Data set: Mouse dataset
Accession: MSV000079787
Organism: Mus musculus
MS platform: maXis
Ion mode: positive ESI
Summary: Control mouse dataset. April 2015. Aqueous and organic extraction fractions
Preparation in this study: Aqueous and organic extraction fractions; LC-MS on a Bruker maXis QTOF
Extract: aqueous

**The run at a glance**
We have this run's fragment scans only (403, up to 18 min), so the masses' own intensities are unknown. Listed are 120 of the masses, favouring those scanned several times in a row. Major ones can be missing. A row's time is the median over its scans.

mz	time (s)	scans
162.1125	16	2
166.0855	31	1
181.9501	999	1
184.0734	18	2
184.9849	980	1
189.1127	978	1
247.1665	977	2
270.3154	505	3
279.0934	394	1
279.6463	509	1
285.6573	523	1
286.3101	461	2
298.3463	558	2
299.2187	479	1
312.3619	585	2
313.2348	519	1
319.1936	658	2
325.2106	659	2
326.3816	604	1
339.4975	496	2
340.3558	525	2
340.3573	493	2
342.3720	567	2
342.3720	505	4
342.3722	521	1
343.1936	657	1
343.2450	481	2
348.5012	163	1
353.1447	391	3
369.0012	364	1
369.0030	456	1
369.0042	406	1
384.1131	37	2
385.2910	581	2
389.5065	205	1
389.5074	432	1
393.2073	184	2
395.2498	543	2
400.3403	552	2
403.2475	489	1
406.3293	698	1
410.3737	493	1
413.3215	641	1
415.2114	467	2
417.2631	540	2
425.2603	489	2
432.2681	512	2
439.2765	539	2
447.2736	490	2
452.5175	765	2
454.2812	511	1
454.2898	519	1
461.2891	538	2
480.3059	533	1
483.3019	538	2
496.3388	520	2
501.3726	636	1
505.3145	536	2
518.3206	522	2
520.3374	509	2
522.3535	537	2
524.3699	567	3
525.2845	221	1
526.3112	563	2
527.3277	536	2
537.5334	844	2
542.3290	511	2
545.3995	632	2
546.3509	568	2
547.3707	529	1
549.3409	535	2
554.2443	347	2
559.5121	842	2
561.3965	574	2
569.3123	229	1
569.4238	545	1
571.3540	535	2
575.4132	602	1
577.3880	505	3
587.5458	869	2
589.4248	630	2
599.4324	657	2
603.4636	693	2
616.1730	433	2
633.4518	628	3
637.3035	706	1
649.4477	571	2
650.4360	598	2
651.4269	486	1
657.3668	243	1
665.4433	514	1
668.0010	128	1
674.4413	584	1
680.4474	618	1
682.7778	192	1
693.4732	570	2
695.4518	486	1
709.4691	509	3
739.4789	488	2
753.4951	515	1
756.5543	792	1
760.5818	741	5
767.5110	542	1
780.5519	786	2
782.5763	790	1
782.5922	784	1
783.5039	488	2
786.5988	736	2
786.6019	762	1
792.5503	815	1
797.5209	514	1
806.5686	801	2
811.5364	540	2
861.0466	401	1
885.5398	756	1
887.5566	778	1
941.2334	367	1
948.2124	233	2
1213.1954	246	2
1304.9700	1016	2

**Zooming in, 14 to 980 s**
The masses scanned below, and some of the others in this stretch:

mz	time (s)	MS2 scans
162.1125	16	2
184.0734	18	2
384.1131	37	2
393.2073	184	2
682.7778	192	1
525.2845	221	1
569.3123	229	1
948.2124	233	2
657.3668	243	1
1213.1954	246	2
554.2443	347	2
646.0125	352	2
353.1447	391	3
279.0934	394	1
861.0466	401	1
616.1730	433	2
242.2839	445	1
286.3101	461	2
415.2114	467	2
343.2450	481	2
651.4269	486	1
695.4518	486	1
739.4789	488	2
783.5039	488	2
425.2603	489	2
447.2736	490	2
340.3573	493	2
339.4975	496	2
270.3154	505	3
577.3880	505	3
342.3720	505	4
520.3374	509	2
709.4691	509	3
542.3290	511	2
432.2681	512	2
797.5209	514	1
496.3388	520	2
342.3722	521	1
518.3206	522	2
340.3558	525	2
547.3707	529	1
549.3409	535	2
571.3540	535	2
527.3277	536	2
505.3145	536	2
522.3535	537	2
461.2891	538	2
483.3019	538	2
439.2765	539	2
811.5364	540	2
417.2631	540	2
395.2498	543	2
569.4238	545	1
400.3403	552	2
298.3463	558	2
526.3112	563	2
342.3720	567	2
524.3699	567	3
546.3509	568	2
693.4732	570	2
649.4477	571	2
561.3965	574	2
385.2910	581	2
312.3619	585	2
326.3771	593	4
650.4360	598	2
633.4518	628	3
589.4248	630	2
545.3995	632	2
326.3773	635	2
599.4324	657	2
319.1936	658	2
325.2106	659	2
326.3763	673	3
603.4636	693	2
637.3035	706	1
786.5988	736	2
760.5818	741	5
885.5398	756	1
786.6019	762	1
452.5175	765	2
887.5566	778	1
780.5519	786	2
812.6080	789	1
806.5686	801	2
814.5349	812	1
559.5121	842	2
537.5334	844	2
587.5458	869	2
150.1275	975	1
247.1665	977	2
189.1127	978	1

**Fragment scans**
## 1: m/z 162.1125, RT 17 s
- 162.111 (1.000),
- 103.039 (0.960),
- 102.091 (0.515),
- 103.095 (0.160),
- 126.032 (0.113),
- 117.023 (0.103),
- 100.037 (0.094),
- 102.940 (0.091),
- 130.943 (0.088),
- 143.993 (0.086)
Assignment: Composition C7H16NO3+; not identified further. Confidence 0.98.

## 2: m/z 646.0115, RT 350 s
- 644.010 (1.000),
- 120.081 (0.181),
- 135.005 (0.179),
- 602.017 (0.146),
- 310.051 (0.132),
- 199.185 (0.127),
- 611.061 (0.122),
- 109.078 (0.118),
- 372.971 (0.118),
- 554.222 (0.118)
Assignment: Small ions: 120.081 C8H10N+. Possible markers: 120.081 (phenylalanine immonium). No confident formula. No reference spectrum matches.

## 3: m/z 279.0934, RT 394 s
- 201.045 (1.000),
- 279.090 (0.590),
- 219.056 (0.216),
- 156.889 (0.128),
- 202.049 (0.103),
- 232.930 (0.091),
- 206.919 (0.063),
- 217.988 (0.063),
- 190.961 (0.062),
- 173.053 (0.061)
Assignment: Neutral losses: C6H6 to 201.045. [M+H]+ of C18H15OP; best candidate, uncertain: Triphenylphosphine oxide, O=P(c1ccccc1)(c1ccccc1)c1ccccc1. Confidence 0.58. Likely class: Benzene and substituted derivatives.
Candidates for C18H15OP [M+H]+, with the chance of each:
Triphenylphosphine oxide, O=P(c1ccccc1)(c1ccccc1)c1ccccc1, p=0.58
something else, p=0.42

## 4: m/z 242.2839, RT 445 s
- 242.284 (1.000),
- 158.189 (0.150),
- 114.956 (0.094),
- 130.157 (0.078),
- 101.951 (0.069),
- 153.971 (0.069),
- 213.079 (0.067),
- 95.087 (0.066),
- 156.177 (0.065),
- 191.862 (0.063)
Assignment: Composition C16H36N+; not identified further.

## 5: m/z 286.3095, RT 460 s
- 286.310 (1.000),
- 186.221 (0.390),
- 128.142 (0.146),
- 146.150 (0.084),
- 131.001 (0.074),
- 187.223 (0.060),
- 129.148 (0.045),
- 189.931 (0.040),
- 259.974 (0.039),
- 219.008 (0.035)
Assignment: Composition C18H40NO+; not identified further. Confidence 0.90.

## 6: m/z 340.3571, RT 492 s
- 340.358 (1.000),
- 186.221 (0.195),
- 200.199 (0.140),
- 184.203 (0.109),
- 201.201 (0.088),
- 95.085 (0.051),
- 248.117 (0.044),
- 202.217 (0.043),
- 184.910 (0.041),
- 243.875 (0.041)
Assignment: Tentative composition C22H46NO+.

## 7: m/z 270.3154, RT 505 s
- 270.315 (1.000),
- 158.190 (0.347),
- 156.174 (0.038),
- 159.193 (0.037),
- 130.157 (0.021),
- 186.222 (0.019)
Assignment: Likely Dimethyldioctylammonium, CCCCCCCC[N+](C)(C)CCCCCCCC (C18H40N, [M]+). Confidence 0.82. Likely class: Organonitrogen compounds.
Candidates for C18H40N [M]+, with the chance of each:
Dimethyldioctylammonium, CCCCCCCC[N+](C)(C)CCCCCCCC, p=0.82
something else, p=0.18

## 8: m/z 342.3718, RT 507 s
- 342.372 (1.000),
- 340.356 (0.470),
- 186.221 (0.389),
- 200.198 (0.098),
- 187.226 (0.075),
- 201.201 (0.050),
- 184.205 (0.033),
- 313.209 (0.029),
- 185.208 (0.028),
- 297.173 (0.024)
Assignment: Tentative composition C22H48NO+. This scan alone may not settle the call.

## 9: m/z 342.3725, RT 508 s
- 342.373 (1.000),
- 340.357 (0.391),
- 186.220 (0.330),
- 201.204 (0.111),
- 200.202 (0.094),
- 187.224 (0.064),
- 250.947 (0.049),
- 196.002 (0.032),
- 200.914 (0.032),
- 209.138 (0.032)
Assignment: Tentative composition C22H48NO+.

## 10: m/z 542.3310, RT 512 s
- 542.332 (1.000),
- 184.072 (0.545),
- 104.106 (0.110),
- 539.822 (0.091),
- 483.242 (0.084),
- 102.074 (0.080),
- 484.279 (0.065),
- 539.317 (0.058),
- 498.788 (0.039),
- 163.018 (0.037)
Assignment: Small ions: 104.106 C5H14NO+. Possible markers: 104.106 (choline). No confident formula. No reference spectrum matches.

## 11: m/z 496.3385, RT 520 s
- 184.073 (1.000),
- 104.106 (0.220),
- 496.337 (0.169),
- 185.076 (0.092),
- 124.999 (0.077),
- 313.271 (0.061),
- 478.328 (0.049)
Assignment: Level 3: LPC 16:0 | C24H50NO7P | [M+H]+. The spectrum gives chain length, not branching or attachment site.

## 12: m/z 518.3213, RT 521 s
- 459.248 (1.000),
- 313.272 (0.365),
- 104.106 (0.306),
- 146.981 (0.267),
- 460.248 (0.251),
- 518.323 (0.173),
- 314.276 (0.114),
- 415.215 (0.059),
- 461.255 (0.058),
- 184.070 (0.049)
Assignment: Appears at about the same time as scan 11, and together they fit one molecule, C24H50NO7P, as [M+H]+ there and [M+Na]+ here. Neutral losses: C3H9N to 459.248. Tentatively the lipid LPC 16:0 (C24H50NO7P, [M+Na]+). Confidence 0.58.

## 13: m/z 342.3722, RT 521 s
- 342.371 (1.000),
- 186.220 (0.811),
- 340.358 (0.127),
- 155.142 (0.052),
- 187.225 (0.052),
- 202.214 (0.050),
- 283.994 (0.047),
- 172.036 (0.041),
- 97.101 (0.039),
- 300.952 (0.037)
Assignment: Tentative composition C22H48NO+. Confidence 0.83.

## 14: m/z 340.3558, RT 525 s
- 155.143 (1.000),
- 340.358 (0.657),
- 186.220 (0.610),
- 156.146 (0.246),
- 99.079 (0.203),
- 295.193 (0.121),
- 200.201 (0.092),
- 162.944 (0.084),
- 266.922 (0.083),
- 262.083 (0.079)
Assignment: Tentative composition C22H46NO+. Confidence 0.83.

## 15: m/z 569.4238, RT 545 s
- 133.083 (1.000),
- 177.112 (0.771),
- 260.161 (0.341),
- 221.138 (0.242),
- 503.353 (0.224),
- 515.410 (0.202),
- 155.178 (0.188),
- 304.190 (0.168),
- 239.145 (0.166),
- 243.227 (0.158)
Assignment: Tentative composition C29H61O10+. Much of the strong signal is not assigned to this ion.

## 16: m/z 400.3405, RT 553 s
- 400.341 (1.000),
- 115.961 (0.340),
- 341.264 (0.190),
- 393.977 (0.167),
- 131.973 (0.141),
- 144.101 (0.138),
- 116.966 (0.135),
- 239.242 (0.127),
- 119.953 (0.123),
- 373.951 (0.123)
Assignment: Tentative composition C23H46NO4+. Much of the strong signal is not assigned to this ion.

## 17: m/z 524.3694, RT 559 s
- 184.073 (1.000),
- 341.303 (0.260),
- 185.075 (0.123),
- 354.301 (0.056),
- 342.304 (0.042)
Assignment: Composition C26H55NO7P+; not identified further. Confidence 1.00. Likely class: Glycerophospholipids.

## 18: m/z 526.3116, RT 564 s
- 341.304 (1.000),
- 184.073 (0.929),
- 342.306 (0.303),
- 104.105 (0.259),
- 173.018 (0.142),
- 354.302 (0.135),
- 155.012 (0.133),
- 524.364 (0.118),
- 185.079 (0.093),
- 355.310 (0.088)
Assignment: Tentatively the lipid LPS 18:0 (C24H48NO9P, [M+H]+). Confidence 0.55.

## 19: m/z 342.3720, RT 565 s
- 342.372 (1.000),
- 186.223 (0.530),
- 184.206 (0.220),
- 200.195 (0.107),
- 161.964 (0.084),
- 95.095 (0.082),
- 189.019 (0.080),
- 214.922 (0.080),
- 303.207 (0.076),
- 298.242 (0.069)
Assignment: Tentative composition C22H48NO+.

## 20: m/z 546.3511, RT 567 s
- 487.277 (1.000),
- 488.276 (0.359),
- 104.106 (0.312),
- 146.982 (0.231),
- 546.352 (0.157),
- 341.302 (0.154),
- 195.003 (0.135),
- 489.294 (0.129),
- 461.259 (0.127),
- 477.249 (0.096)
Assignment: Neutral losses: C3H9N to 487.277. Tentatively the lipid LPC 18:0 (C26H54NO7P, [M+Na]+). Confidence 0.62.

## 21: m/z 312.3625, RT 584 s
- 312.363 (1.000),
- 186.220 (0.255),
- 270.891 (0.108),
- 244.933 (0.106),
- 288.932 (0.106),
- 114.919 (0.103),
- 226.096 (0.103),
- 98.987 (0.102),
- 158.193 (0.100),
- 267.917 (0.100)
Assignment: Tentative composition C21H46N+.

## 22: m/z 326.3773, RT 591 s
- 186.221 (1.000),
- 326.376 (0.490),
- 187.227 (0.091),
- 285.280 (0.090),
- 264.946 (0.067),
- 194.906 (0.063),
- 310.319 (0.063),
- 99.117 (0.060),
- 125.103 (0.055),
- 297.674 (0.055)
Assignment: Tentatively Didecyl-dimethylammonium, CCCCCCCCCC[N+](C)(C)CCCCCCCCCC or a related isomer (C22H48N, [M]+). Confidence 0.58. Likely class: Organonitrogen compounds.

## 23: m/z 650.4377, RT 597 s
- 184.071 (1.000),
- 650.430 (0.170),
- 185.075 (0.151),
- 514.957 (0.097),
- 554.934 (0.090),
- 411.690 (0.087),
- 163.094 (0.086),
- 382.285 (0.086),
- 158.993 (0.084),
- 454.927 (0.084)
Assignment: Likely the lipid PC 25:1;O (C33H64NO9P, [M+H]+). Confidence 0.75.

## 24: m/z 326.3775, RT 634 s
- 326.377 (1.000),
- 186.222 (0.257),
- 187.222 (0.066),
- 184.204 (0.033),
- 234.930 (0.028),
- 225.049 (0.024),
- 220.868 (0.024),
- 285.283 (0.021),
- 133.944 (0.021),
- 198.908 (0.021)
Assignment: Tentatively Didecyl-dimethylammonium, CCCCCCCCCC[N+](C)(C)CCCCCCCCCC or a related isomer (C22H48N, [M]+). Confidence 0.58. Likely class: Organonitrogen compounds.

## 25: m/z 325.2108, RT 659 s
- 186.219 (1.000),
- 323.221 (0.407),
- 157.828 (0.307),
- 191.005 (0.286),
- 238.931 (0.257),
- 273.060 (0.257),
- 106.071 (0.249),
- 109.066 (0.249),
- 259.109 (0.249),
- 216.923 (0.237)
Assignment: Tentative composition C20H30NaO2+. This ion alone may not settle the call. Much of the strong signal is not assigned to this ion.

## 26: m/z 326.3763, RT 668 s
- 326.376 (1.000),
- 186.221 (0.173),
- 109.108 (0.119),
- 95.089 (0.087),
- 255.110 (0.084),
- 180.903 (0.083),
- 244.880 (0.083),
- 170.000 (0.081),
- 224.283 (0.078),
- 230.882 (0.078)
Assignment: Tentative composition C22H48N+.

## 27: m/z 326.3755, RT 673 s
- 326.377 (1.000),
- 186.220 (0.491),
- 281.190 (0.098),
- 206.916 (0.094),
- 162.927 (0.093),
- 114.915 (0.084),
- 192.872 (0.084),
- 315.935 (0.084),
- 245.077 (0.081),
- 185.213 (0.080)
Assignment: Tentative composition C22H48N+. This scan alone may not settle the call.

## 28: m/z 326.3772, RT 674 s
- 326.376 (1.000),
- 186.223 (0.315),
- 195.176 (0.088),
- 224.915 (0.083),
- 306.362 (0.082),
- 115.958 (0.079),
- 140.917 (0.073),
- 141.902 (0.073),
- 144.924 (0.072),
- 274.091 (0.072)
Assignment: Tentative composition C22H48N+.

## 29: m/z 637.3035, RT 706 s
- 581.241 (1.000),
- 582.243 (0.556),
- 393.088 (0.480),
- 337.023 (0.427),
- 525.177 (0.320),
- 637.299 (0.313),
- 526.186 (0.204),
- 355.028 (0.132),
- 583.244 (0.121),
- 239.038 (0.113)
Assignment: Neutral losses: C4H8 to 581.241. Tentative composition C23H46N6NaO13+. This scan alone may not settle the call. Confidence 0.75.
Candidates for C23H46N6O13 [M+Na]+, with the chance of each:
Neomycin, NCC1OC(OC2C(CO)OC(OC3C(O)C(N)CC(N)C3OC3OC(CN)C(O)C(O)C3N)C2O)C(N)C(O)C1O, p=0.17
something else, p=0.83

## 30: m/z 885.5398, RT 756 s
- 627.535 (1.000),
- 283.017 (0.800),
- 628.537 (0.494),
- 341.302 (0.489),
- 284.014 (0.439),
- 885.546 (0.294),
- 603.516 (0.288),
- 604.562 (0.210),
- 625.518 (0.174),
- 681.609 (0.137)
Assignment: Tentatively the lipid PI 36:2 (C45H83O13P, [M+Na]+). This ion alone may not settle the call. Confidence 0.64.

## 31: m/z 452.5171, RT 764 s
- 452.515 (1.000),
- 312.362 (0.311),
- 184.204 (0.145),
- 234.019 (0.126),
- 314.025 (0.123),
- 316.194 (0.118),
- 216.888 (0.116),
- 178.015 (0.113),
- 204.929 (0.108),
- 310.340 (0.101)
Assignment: Tentative composition C31H66N+.

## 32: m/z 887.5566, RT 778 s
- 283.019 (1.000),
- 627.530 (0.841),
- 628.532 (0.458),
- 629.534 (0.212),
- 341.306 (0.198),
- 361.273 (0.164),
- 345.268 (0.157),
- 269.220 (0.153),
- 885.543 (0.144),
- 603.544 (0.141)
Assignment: Tentatively the lipid PI 36:1 (C45H85O13P, [M+Na]+). Confidence 0.58.

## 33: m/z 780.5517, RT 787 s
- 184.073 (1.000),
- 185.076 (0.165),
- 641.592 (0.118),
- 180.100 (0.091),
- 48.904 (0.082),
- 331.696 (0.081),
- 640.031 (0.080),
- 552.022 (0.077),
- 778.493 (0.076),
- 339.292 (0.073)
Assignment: Likely formula C44H78NO8P ([M+H]+, ion C44H79NO8P+). Confidence 0.87. Likely class: Glycerophospholipids.

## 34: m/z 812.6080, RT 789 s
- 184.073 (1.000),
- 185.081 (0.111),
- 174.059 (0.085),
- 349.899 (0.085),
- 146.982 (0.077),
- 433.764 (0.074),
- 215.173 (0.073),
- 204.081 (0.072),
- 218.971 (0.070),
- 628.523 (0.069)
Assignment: Likely formula C46H86NO8P ([M+H]+, ion C46H87NO8P+). Confidence 0.84. Likely class: Glycerophospholipids. This scan alone may not settle the call.

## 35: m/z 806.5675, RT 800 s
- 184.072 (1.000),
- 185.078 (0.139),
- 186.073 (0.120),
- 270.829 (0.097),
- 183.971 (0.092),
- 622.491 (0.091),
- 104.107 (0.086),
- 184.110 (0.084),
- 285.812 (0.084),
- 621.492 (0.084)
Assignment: Likely the lipid PC 38:6 (C46H80NO8P, [M+H]+). Confidence 0.76.

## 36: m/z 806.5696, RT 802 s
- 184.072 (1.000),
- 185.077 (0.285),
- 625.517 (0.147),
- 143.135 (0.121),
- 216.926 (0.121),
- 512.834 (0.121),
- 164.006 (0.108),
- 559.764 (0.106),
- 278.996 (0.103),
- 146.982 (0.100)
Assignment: Likely formula C46H80NO8P ([M+H]+, ion C46H81NO8P+). Confidence 0.75. Likely class: Glycerophospholipids.

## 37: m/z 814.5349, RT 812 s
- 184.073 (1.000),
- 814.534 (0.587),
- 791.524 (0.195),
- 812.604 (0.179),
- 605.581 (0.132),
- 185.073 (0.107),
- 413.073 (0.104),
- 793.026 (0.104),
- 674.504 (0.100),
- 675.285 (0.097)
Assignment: Tentative composition C47H77NO8P+. This scan alone may not settle the call. Confidence 0.78.

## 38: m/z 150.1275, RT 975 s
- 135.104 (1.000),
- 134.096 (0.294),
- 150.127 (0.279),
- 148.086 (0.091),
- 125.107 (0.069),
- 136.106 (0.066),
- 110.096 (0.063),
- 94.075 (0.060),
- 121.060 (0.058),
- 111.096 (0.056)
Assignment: Composition C10H16N+; not identified further. Confidence 0.98.

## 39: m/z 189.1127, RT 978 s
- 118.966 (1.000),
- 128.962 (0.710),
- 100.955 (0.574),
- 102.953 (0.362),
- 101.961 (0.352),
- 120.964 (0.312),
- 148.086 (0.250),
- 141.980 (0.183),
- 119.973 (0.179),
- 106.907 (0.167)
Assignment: Tentative composition C10H13N4+. The call may need more than this one scan. Much of the strong signal is not assigned to this ion.

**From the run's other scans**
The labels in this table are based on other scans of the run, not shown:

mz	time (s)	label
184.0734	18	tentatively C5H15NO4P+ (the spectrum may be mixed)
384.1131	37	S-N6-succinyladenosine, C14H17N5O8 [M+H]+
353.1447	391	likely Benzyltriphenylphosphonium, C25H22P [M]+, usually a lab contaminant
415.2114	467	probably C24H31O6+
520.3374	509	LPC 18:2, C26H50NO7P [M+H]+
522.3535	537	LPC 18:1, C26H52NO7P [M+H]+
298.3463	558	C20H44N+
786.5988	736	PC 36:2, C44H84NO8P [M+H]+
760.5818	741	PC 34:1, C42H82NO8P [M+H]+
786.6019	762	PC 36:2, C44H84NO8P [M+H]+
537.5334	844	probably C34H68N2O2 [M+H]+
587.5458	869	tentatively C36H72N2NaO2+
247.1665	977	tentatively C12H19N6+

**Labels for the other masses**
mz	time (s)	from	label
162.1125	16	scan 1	C7H16NO3+
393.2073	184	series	probably a PEG-type polymer or detergent, one of a series 44.026 Da apart in neutral mass
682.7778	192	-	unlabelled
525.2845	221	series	probably a PEG-type polymer or detergent, one of a series 44.026 Da apart in neutral mass
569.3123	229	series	probably a PEG-type polymer or detergent, one of a series 44.026 Da apart in neutral mass
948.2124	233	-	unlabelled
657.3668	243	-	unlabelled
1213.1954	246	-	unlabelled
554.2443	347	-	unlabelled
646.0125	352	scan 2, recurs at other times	unlabelled (perhaps background, or a peak's tail)
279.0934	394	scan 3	tentatively Triphenylphosphine oxide, C18H15OP [M+H]+, usually a lab contaminant
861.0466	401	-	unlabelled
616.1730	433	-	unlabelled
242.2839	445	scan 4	probably C16H36N+
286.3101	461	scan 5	C18H40NO+
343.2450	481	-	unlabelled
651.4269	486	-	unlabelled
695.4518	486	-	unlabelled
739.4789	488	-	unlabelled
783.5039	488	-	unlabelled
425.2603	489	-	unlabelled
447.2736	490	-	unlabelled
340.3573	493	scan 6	tentatively C22H46NO+
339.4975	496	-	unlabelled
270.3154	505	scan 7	likely Dimethyldioctylammonium, C18H40N [M]+, usually a lab contaminant
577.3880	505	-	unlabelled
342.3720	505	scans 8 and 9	tentatively C22H48NO+
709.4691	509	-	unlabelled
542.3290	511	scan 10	unlabelled
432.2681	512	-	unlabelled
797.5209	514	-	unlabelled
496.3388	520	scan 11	LPC 16:0, C24H50NO7P [M+H]+
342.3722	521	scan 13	tentatively C22H48NO+
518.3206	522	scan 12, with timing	probably [M+Na]+ of the molecule that gives 496.3388 (LPC 16:0)
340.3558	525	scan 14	tentatively C22H46NO+
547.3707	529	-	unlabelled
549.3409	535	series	probably a PEG-type polymer or detergent, one of a series 44.026 Da apart in neutral mass
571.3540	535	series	probably a PEG-type polymer or detergent, one of a series 44.026 Da apart in neutral mass
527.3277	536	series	probably a PEG-type polymer or detergent, one of a series 44.026 Da apart in neutral mass
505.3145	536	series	probably a PEG-type polymer or detergent, one of a series 44.026 Da apart in neutral mass
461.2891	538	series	probably a PEG-type polymer or detergent, one of a series 44.026 Da apart in neutral mass
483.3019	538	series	probably a PEG-type polymer or detergent, one of a series 44.026 Da apart in neutral mass
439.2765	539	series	probably a PEG-type polymer or detergent, one of a series 44.026 Da apart in neutral mass
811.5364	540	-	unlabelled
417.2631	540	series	probably a PEG-type polymer or detergent, one of a series 44.026 Da apart in neutral mass
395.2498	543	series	probably a PEG-type polymer or detergent, one of a series 44.026 Da apart in neutral mass
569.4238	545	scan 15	tentatively C29H61O10+ (the spectrum may be mixed)
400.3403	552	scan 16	tentatively C23H46NO4+ (the spectrum may be mixed)
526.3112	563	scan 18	tentatively LPS 18:0, C24H48NO9P [M+H]+
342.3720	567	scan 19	tentatively C22H48NO+
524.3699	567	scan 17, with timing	probably [M+H]+ of the molecule that gives 546.3509 (tentatively LPC 18:0)
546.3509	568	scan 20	tentatively LPC 18:0, C26H54NO7P [M+Na]+
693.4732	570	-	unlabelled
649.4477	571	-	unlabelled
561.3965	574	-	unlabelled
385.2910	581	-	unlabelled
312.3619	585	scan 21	tentatively C21H46N+
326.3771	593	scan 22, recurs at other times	tentatively Didecyl-dimethylammonium or an isomer, C22H48N [M]+, usually a lab contaminant (perhaps background, or a peak's tail)
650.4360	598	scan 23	likely PC 25:1;O, C33H64NO9P [M+H]+
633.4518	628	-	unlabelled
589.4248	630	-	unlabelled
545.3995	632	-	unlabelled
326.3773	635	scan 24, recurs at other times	tentatively Didecyl-dimethylammonium or an isomer, C22H48N [M]+, usually a lab contaminant (perhaps background, or a peak's tail)
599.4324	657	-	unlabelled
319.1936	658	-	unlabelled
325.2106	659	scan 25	tentatively C20H30NaO2+ (the spectrum may be mixed)
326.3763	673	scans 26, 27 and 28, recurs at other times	tentatively C22H48N+ (perhaps background, or a peak's tail)
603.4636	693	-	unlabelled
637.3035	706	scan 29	tentatively C23H46N6NaO13+
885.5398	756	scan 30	tentatively PI 36:2, C45H83O13P [M+Na]+
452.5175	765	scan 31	tentatively C31H66N+
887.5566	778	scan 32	tentatively PI 36:1, C45H85O13P [M+Na]+
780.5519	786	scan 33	probably C44H78NO8P [M+H]+
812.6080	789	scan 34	probably C46H86NO8P [M+H]+
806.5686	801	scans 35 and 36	likely PC 38:6, C46H80NO8P [M+H]+
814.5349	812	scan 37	tentatively C47H77NO8P+
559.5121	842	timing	probably [M+Na]+ of the molecule that gives 537.5334 (C34H68N2O2)
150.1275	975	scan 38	C10H16N+
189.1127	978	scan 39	tentatively C10H13N4+ (the spectrum may be mixed)

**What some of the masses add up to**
- At 520 s, 2 masses probably come from one molecule, LPC 16:0 (C24H50NO7P): 496.3388 [M+H]+ and 518.3206 [M+Na]+.
- At 568 s, 2 masses probably come from one molecule, tentatively LPC 18:0 (C26H54NO7P): 546.3509 [M+Na]+ and 524.3699 [M+H]+.
- At 844 s, 2 masses probably come from one molecule, C34H68N2O2: 537.5334 [M+H]+ and 559.5121 [M+Na]+.